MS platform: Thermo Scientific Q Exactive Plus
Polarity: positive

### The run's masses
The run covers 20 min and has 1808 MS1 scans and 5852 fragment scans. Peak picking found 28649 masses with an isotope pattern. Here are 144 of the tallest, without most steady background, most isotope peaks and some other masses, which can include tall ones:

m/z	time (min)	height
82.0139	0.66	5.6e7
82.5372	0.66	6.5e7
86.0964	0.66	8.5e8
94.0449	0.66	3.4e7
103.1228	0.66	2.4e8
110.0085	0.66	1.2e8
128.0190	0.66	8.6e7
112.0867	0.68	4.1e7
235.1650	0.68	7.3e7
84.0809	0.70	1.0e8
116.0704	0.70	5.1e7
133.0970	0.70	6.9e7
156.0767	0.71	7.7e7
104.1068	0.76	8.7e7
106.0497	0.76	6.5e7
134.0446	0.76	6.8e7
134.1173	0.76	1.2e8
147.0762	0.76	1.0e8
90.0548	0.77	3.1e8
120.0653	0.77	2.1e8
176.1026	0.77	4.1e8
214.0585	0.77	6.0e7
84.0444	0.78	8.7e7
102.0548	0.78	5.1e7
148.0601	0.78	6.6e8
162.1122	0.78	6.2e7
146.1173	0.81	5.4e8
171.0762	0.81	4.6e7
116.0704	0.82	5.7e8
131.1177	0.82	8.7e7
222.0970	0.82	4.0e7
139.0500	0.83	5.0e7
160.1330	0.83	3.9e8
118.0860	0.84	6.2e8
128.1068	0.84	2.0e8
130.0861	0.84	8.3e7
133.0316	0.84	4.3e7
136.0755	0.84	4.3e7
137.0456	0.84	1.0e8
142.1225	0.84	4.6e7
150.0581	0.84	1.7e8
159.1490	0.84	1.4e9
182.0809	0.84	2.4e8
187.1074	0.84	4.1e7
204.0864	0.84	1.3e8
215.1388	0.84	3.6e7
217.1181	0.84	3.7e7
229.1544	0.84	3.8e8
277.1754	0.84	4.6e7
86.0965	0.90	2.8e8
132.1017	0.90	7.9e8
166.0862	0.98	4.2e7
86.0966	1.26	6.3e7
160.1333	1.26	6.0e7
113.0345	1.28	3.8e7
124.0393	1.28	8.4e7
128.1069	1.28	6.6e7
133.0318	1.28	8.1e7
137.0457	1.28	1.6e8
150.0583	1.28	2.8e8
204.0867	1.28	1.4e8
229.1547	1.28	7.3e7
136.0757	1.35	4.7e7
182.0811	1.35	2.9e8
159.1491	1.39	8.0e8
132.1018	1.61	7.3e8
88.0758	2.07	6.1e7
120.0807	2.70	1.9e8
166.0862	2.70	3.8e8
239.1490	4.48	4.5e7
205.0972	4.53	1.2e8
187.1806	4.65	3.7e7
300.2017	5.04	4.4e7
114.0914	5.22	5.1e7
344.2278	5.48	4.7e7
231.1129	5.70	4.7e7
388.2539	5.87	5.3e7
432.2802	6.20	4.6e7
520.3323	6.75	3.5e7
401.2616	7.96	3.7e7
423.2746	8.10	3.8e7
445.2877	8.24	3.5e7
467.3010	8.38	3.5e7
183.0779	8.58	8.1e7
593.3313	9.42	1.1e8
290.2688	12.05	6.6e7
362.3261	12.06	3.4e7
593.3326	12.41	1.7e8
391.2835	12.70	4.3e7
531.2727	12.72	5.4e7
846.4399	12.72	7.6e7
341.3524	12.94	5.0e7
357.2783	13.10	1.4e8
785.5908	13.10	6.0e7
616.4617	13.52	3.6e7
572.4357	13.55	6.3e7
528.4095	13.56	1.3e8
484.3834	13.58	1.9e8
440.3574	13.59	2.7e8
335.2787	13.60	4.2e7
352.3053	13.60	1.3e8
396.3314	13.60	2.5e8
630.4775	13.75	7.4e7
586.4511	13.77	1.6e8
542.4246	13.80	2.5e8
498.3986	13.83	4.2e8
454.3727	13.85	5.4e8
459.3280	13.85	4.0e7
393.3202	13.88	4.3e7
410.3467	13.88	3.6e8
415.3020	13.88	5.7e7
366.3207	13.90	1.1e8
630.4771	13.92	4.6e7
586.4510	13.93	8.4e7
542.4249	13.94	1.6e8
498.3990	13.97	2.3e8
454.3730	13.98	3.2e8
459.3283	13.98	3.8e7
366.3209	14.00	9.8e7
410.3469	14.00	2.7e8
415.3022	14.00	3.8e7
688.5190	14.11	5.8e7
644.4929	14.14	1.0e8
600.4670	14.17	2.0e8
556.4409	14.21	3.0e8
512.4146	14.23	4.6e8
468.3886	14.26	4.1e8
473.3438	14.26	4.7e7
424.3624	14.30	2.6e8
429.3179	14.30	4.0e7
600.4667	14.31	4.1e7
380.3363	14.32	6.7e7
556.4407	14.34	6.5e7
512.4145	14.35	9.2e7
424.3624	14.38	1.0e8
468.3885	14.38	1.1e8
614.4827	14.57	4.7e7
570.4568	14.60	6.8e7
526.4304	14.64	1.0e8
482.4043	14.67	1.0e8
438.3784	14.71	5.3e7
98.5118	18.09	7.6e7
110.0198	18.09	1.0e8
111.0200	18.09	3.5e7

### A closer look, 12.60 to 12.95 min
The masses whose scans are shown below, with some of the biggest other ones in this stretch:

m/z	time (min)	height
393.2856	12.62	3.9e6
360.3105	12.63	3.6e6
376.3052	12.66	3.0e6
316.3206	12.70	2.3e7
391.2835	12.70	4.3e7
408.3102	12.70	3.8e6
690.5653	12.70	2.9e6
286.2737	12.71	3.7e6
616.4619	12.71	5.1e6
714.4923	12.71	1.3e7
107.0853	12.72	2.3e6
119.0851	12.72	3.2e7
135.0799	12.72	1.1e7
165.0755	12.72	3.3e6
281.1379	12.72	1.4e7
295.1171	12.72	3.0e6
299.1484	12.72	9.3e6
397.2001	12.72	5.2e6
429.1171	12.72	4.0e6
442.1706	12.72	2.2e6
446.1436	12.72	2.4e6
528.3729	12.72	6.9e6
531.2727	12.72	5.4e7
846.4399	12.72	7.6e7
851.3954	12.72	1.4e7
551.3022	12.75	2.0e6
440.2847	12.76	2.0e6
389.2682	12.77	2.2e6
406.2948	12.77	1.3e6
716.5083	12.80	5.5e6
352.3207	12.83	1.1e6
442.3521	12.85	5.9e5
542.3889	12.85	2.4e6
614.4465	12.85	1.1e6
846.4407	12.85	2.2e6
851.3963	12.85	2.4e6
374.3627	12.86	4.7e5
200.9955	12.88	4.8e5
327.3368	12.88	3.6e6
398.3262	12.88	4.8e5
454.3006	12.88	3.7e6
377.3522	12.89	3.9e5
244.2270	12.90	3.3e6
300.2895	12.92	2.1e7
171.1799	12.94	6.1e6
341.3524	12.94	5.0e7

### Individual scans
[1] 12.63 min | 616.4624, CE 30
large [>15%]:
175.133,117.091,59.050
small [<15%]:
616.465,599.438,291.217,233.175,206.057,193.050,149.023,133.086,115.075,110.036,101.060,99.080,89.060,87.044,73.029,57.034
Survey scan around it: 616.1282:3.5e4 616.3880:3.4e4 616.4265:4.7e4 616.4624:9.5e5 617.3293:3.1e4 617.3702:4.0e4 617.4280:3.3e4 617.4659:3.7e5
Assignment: Likely PPG (10), CC(O)COC(C)COC(C)COC(C)COC(C)COC(C)COC(C)COC(C)COC(C)COC(C)CO (C30H62O11, [M+NH4]+). Class: Organooxygen compounds.
Candidates for C30H62O11 [M+NH4]+, with the chance of each:
PPG (10), CC(O)COC(C)COC(C)COC(C)COC(C)COC(C)COC(C)COC(C)COC(C)COC(C)CO 79%
CC(O)COC(C)COC(C)COC(C)COC(C)COCC(C)OCC(C)OCC(C)OCC(C)OCC(C)O 6%
none of these 15%
Fragment ions:
57.034 = C3H5O+
59.050 = C3H7O+
73.029 = C3H5O2+
87.044 = C4H7O2+
89.060 = C4H9O2+ from *COC(C)CO
115.075 = C6H11O2+
117.091 = C6H13O2+
133.086 = C6H13O3+
175.133 = C9H19O3+
233.175 = C12H25O4+
599.438 = C30H63O11+ (loss of NH3)
616.465 = precursor

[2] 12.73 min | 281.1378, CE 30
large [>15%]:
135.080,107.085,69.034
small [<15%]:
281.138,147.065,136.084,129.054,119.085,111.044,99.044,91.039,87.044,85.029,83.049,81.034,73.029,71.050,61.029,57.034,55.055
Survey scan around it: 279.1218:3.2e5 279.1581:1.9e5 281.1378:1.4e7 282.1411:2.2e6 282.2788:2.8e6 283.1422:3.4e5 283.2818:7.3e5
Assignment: Ion formula C15H21O5+; adduct and structure open.
Candidates for C15H22O6 [M+H-H2O]+, with the chance of each:
Cc1ccc(C2OC(CO)C(O)C(C(O)CO)O2)cc1C 27%
Cc1ccc(C2OCC(O)C(C(O)C(O)CO)O2)cc1C 9%
Cc1ccc(C2OCC(O)C(C(O)C(O)CO)O2)c(C)c1 7%
none of these 57%
Fragment ions:
57.034 = C3H5O+
61.029 = C2H5O2+
69.034 = C4H5O+
81.034 = C5H5O+
83.049 = C5H7O+
85.029 = C4H5O2+
91.039 = C3H7O3+
107.085 = C8H11+
111.044 = C6H7O2+
119.085 = C9H11+
129.054 = C6H9O3+
135.080 = C9H11O+
147.065 = C6H11O4+
281.138 = precursor

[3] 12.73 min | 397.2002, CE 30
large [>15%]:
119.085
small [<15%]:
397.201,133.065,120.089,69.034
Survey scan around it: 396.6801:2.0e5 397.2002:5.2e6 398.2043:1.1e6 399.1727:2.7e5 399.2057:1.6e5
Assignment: Ion formula C24H29O5+; adduct and structure open.
Candidates for C24H30O6 [M+H-H2O]+, with the chance of each:
Dimethyldibenzylidene sorbitol, Cc1ccc(C2OC3COC(c4ccc(C)c(C)c4)OC3C(C(O)CO)O2)cc1C 21%
Cc1ccc(C)c(C2OC3COC(c4cc(C)ccc4C)OC3C(C(O)CO)O2)c1 7%
none of these 72%
Fragment ions:
119.085 = C9H11+
397.201 = precursor

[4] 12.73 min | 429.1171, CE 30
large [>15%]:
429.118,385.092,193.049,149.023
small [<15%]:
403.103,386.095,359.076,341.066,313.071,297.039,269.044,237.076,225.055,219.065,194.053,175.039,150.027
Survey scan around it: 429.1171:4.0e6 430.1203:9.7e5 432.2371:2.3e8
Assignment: Likely formula C22H20O9 ([M+H]+, ion C22H21O9+). Class: Carboxylic acids and derivatives.
Fragment ions:
149.023 = C8H5O3+
193.049 = C10H9O4+
219.065 = C12H11O4+
237.076 = C12H13O5+
269.044 = C15H9O5+
297.039 = C16H9O6+
313.071 = C17H13O6+
341.066 = C18H13O7+ (loss of C4H8O2)
359.076 = C18H15O8+ (loss of C4H6O)
385.092 = C20H17O8+ (loss of C2H4O)
403.103 = C20H19O9+ (loss of C2H2)
429.118 = precursor

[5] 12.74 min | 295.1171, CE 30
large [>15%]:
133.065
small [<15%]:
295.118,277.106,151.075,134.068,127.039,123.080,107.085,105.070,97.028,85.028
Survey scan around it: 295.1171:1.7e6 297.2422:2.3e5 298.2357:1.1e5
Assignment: Ion formula C15H19O6+; adduct and structure open.
Fragment ions:
97.028 = C5H5O2+
127.039 = C6H7O3+
133.065 = C9H9O+
151.075 = C9H11O2+
295.118 = precursor

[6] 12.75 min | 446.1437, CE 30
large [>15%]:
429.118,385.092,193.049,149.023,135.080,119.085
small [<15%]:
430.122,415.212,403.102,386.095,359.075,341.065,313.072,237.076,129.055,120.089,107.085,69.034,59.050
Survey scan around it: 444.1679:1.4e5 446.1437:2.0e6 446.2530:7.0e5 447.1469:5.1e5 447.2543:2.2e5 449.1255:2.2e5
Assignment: Comes out with scan 4, and the two masses fit one molecule, C22H20O9, as [M+H]+ there and [M+NH4]+ here. That would make the ion C22H24NO9+.
Fragment ions:
69.034 = C4H5O+
107.085 = C8H11+
119.085 = C9H11+
135.080 = C9H11O+
149.023 = C8H5O3+
193.049 = C10H9O4+
237.076 = C12H13O5+
341.065 = C18H13O7+
359.075 = C18H15O8+ (loss of C4H9NO)
385.092 = C20H17O8+ (loss of C2H7NO)
429.118 = C22H21O9+ (loss of NH3)

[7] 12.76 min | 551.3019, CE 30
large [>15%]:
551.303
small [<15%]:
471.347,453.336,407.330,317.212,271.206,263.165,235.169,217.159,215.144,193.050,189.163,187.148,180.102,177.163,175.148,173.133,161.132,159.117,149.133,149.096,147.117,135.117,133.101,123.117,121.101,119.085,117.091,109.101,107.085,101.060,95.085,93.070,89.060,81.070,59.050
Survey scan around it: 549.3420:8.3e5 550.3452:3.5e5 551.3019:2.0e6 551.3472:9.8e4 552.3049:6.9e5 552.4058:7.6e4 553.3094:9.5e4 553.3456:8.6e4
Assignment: Likely formula C30H46O7S ([M+H]+, ion C30H47O7S+). Class: Prenol lipids.
Candidates for C30H46O7S [M+H]+, with the chance of each:
CC1(C(=O)O)CCC2(C)CCC3(C)C(=CC(=O)C4C5(C)CCC(OS(=O)(=O)O)C(C)(C)C5CCC43C)C2C1 (in silico) 19%
none of these 81%
Fragment ions:
59.050 = C3H7O+
81.070 = C6H9+
93.070 = C7H9+
95.085 = C7H11+
101.060 = C5H9O2+
107.085 = C8H11+
109.101 = C8H13+
117.091 = C6H13O2+
119.085 = C9H11+
121.101 = C9H13+
123.117 = C9H15+
133.101 = C10H13+
135.117 = C10H15+
147.117 = C11H15+
149.096 = C10H13O+
149.133 = C11H17+
159.117 = C12H15+
161.132 = C12H17+
173.133 = C13H17+
175.148 = C13H19+
177.163 = C13H21+
187.148 = C14H19+
189.163 = C14H21+
193.050 = C10H9O4+
217.159 = C15H21O+
235.169 = C15H23O2+
263.165 = C16H23O3+
271.206 = C19H27O+
317.212 = C20H29O3+
407.330 = C29H43O+
453.336 = C30H45O3+ (loss of H2O4S)
471.347 = C30H47O4+ (loss of SO3)
551.303 = precursor

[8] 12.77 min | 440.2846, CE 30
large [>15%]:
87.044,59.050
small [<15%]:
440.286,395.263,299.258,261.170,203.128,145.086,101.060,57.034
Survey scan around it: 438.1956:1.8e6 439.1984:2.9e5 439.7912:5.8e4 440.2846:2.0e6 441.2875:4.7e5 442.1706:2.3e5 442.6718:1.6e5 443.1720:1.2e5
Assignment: Ion C20H42NO9+; neutral C20H38O9, RDBE 2; structure open.
Fragment ions:
59.050 = C3H7O+
87.044 = C4H7O2+
203.128 = C10H19O4+
440.286 = precursor

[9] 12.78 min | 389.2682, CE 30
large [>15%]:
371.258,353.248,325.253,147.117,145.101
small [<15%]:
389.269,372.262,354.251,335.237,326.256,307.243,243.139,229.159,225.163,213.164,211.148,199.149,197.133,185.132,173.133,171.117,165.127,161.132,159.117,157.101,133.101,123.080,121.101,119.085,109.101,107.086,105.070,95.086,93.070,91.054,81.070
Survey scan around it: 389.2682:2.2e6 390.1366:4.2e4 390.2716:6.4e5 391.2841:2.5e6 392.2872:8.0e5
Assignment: Ion formula C24H37O4+; adduct and structure open. Class: Steroids and steroid derivatives.
Fragment ions:
95.086 = C7H11+
105.070 = C8H9+
107.086 = C8H11+
119.085 = C9H11+
133.101 = C10H13+
145.101 = C11H13+
147.117 = C11H15+
157.101 = C12H13+
159.117 = C12H15+
161.132 = C12H17+
165.127 = C11H17O+
197.133 = C15H17+
199.149 = C15H19+
211.148 = C16H19+
213.164 = C16H21+
307.243 = C23H31+
325.253 = C23H33O+ (loss of CH2O2 + H2O)
335.237 = C24H31O+ (loss of 3 H2O)
353.248 = C24H33O2+ (loss of 2 H2O)
371.258 = C24H35O3+ (loss of H2O)
389.269 = precursor

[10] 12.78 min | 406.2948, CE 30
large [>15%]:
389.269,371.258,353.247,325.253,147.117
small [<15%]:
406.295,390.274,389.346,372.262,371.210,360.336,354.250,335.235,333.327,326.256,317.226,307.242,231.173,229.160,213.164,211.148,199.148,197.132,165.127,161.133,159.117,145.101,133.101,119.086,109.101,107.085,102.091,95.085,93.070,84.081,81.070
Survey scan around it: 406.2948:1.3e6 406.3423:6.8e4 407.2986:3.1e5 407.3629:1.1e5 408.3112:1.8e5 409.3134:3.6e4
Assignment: Ion formula C24H40NO4+; adduct and structure open. Class: Steroids and steroid derivatives.
Fragment ions:
145.101 = C11H13+
147.117 = C11H15+
159.117 = C12H15+
161.133 = C12H17+
165.127 = C11H17O+
199.148 = C15H19+
213.164 = C16H21+
307.242 = C23H31+
325.253 = C23H33O+
353.247 = C24H33O2+ (loss of 2 H2O + NH3)
371.258 = C24H35O3+ (loss of H2O + NH3)
389.269 = C24H37O4+ (loss of NH3)
406.295 = precursor

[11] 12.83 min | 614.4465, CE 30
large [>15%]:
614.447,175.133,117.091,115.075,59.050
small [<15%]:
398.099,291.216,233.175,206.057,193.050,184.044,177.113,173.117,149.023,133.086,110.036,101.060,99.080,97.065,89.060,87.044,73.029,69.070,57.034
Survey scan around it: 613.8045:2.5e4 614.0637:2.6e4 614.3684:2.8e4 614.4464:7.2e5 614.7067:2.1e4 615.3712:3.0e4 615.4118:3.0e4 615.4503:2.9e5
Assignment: Likely formula C30H60O11 ([M+NH4]+, ion C30H64NO11+). Class: Organooxygen compounds.
Candidates for C30H60O11 [M+NH4]+, with the chance of each:
CC(O)COC(C)COC(C)COC(C)COC(C)COC(C)COC(C)COC(C)COC(C)COCC1CO1 (in silico) 16%
CC(CO)OCC(C)OCC(C)OCC(C)OCC(C)OCC(C)OCC(C)OCC(C)OCC(C)OCC1CO1 (in silico) 6%
none of these 78%
Fragment ions:
57.034 = C3H5O+
59.050 = C3H7O+
73.029 = C3H5O2+
87.044 = C4H7O2+
89.060 = C4H9O2+
97.065 = C6H9O+
101.060 = C5H9O2+
115.075 = C6H11O2+
117.091 = C6H13O2+
133.086 = C6H13O3+
175.133 = C9H19O3+
193.050 = C10H9O4+
233.175 = C12H25O4+
614.447 = precursor

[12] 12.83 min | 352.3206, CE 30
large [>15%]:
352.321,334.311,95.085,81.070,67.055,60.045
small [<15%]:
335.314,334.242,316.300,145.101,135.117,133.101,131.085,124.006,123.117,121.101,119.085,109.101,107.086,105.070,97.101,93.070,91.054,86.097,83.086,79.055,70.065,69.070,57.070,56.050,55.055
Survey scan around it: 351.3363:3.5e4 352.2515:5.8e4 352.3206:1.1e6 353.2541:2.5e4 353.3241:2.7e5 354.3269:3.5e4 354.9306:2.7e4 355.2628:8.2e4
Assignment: Ion formula C22H42NO2+; adduct and structure open.
Fragment ions:
55.055 = C4H7+
56.050 = C3H6N+
60.045 = C2H6NO+
67.055 = C5H7+
69.070 = C5H9+
70.065 = C4H8N+
79.055 = C6H7+
81.070 = C6H9+
83.086 = C6H11+
91.054 = C7H7+
93.070 = C7H9+
95.085 = C7H11+
105.070 = C8H9+
107.086 = C8H11+
109.101 = C8H13+
119.085 = C9H11+
121.101 = C9H13+
123.117 = C9H15+
133.101 = C10H13+
135.117 = C10H15+
316.300 = C22H38N+ (loss of 2 H2O)
334.311 = C22H40NO+ (loss of H2O)
352.321 = precursor

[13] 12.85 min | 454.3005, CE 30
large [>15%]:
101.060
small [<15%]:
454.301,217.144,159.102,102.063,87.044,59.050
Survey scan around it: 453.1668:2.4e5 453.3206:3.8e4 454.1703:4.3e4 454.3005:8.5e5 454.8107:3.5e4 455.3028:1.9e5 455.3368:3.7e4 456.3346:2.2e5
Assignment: C21H44NO9+ fits the precursor's mass; [M+NH4]+ of C21H40O9. Structure not assigned.
Fragment ions:
87.044 = C4H7O2+
101.060 = C5H9O2+
454.301 = precursor

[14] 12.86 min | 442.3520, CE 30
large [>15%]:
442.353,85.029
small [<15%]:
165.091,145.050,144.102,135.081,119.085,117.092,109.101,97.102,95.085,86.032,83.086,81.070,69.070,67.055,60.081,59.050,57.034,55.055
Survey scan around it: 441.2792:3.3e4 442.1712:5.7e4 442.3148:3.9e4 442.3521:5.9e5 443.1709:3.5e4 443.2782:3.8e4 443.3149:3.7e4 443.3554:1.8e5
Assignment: Level 3: CAR 18:1;O | C25H47NO5 | [M+H]+.
Fragment ions:
59.050 = C3H7O+
60.081 = C3H10N+
83.086 = C6H11+
85.029 = C4H5O2+
95.085 = C7H11+
119.085 = C9H11+
144.102 = C7H14NO2+
145.050 = C6H9O4+
165.091 = C10H13O2+
442.353 = precursor

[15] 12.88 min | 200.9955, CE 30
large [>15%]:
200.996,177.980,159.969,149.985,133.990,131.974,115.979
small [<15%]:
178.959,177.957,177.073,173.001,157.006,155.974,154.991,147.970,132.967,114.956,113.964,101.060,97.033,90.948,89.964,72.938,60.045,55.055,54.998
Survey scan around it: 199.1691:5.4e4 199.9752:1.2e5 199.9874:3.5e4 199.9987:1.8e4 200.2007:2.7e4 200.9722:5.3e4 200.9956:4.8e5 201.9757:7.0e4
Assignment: Reads as inorganic or metal-containing ion.

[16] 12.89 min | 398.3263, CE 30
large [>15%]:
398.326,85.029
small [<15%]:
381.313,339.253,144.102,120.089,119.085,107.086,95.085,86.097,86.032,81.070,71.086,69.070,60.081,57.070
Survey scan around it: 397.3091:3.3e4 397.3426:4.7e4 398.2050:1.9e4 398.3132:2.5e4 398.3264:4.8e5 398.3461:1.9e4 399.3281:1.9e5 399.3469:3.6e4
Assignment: acylcarnitine; CAR 16:1; C23H43NO4; [M+H]+. The chain is known only by its carbons and double bonds.
Fragment ions:
60.081 = C3H10N+
85.029 = C4H5O2+
119.085 = C9H11+
398.326 = precursor

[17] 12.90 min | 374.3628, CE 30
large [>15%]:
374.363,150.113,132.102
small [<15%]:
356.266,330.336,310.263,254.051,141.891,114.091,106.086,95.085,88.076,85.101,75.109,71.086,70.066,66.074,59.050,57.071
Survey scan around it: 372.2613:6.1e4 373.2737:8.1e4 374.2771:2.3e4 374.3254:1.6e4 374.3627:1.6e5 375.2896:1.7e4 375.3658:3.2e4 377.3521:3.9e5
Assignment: Ion formula C22H48NO3+; adduct and structure open. Class: Organonitrogen compounds.
Fragment ions:
57.071 = C4H9+
59.050 = C3H7O+
70.066 = C4H8N+
71.086 = C5H11+
85.101 = C6H13+
88.076 = C4H10NO+
95.085 = C7H11+
106.086 = C4H12NO2+
114.091 = C6H12NO+
132.102 = C6H14NO2+
150.113 = C6H16NO3+
330.336 = C20H44NO2+ (loss of C2H4O)
374.363 = precursor

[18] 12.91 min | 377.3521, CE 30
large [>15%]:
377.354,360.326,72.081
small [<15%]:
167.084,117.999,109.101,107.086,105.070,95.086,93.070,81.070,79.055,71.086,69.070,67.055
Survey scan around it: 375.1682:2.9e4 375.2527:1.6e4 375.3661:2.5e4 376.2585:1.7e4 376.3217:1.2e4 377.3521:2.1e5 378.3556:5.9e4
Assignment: Likely formula C24H44N2O ([M+H]+, ion C24H45N2O+). Class: Prenol lipids.
Fragment ions:
67.055 = C5H7+
69.070 = C5H9+
71.086 = C5H11+
72.081 = C4H10N+
79.055 = C6H7+
81.070 = C6H9+
93.070 = C7H9+
95.086 = C7H11+
105.070 = C8H9+
107.086 = C8H11+
109.101 = C8H13+
360.326 = C24H42NO+ (loss of NH3)
377.354 = precursor

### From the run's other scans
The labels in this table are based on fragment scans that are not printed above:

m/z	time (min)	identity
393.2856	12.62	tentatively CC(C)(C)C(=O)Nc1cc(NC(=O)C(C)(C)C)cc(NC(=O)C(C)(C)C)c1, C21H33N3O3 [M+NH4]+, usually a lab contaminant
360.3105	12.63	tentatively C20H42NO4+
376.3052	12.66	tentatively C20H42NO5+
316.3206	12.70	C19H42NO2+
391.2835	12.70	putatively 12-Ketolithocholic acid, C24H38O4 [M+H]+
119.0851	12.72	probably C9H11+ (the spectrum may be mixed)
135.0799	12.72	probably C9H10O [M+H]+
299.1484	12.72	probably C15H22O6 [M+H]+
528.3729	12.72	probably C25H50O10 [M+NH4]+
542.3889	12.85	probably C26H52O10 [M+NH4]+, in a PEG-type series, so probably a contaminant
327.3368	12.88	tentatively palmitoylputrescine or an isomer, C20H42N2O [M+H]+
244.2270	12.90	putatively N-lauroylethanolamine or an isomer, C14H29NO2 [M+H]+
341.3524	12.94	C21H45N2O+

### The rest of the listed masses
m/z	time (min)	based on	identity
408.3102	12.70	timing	probably [M+NH4]+ of the molecule that gives 391.2835 (putatively 12-Ketolithocholic acid)
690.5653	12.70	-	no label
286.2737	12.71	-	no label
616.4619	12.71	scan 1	likely PPG (10), C30H62O11 [M+NH4]+, usually a lab contaminant
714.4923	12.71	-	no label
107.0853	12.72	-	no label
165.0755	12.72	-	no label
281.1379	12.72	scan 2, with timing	probably [M+H-H2O]+ of the molecule that gives 299.1484 (C15H22O6)
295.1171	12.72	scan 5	C15H19O6+
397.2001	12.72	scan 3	C24H29O5+
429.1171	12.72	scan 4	probably C22H20O9 [M+H]+
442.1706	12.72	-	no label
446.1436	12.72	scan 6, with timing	probably [M+NH4]+ of the molecule that gives 429.1171 (C22H20O9)
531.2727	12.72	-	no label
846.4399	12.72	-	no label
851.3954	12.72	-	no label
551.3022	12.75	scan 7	probably C30H46O7S [M+H]+
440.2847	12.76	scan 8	C20H42NO9+
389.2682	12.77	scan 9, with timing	C24H37O4+, probably an in-source fragment of the molecule that gives 406.2948 (C24H40NO4+)
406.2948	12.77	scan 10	C24H40NO4+
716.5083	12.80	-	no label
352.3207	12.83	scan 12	C22H42NO2+
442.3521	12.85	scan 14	CAR 18:1;O, C25H47NO5 [M+H]+
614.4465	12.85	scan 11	probably C30H60O11 [M+NH4]+
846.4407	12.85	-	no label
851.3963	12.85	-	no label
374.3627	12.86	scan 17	C22H48NO3+
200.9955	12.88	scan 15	probably an inorganic or metal-containing ion
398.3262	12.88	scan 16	CAR 16:1, C23H43NO4 [M+H]+
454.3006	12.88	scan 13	probably C21H40O9 [M+NH4]+
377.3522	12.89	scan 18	probably C24H44N2O [M+H]+
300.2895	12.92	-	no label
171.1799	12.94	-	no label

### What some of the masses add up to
- At 12.70 min, 2 masses probably come from one molecule, putatively 12-Ketolithocholic acid (C24H38O4): 391.2835 [M+H]+ and 408.3102 [M+NH4]+.
- At 12.72 min, 2 masses probably come from one molecule, C22H20O9: 429.1171 [M+H]+ and 446.1436 [M+NH4]+.
- At 12.72 min, 2 masses probably come from one molecule, C15H22O6: 299.1484 [M+H]+ and 281.1379 [M+H-H2O]+.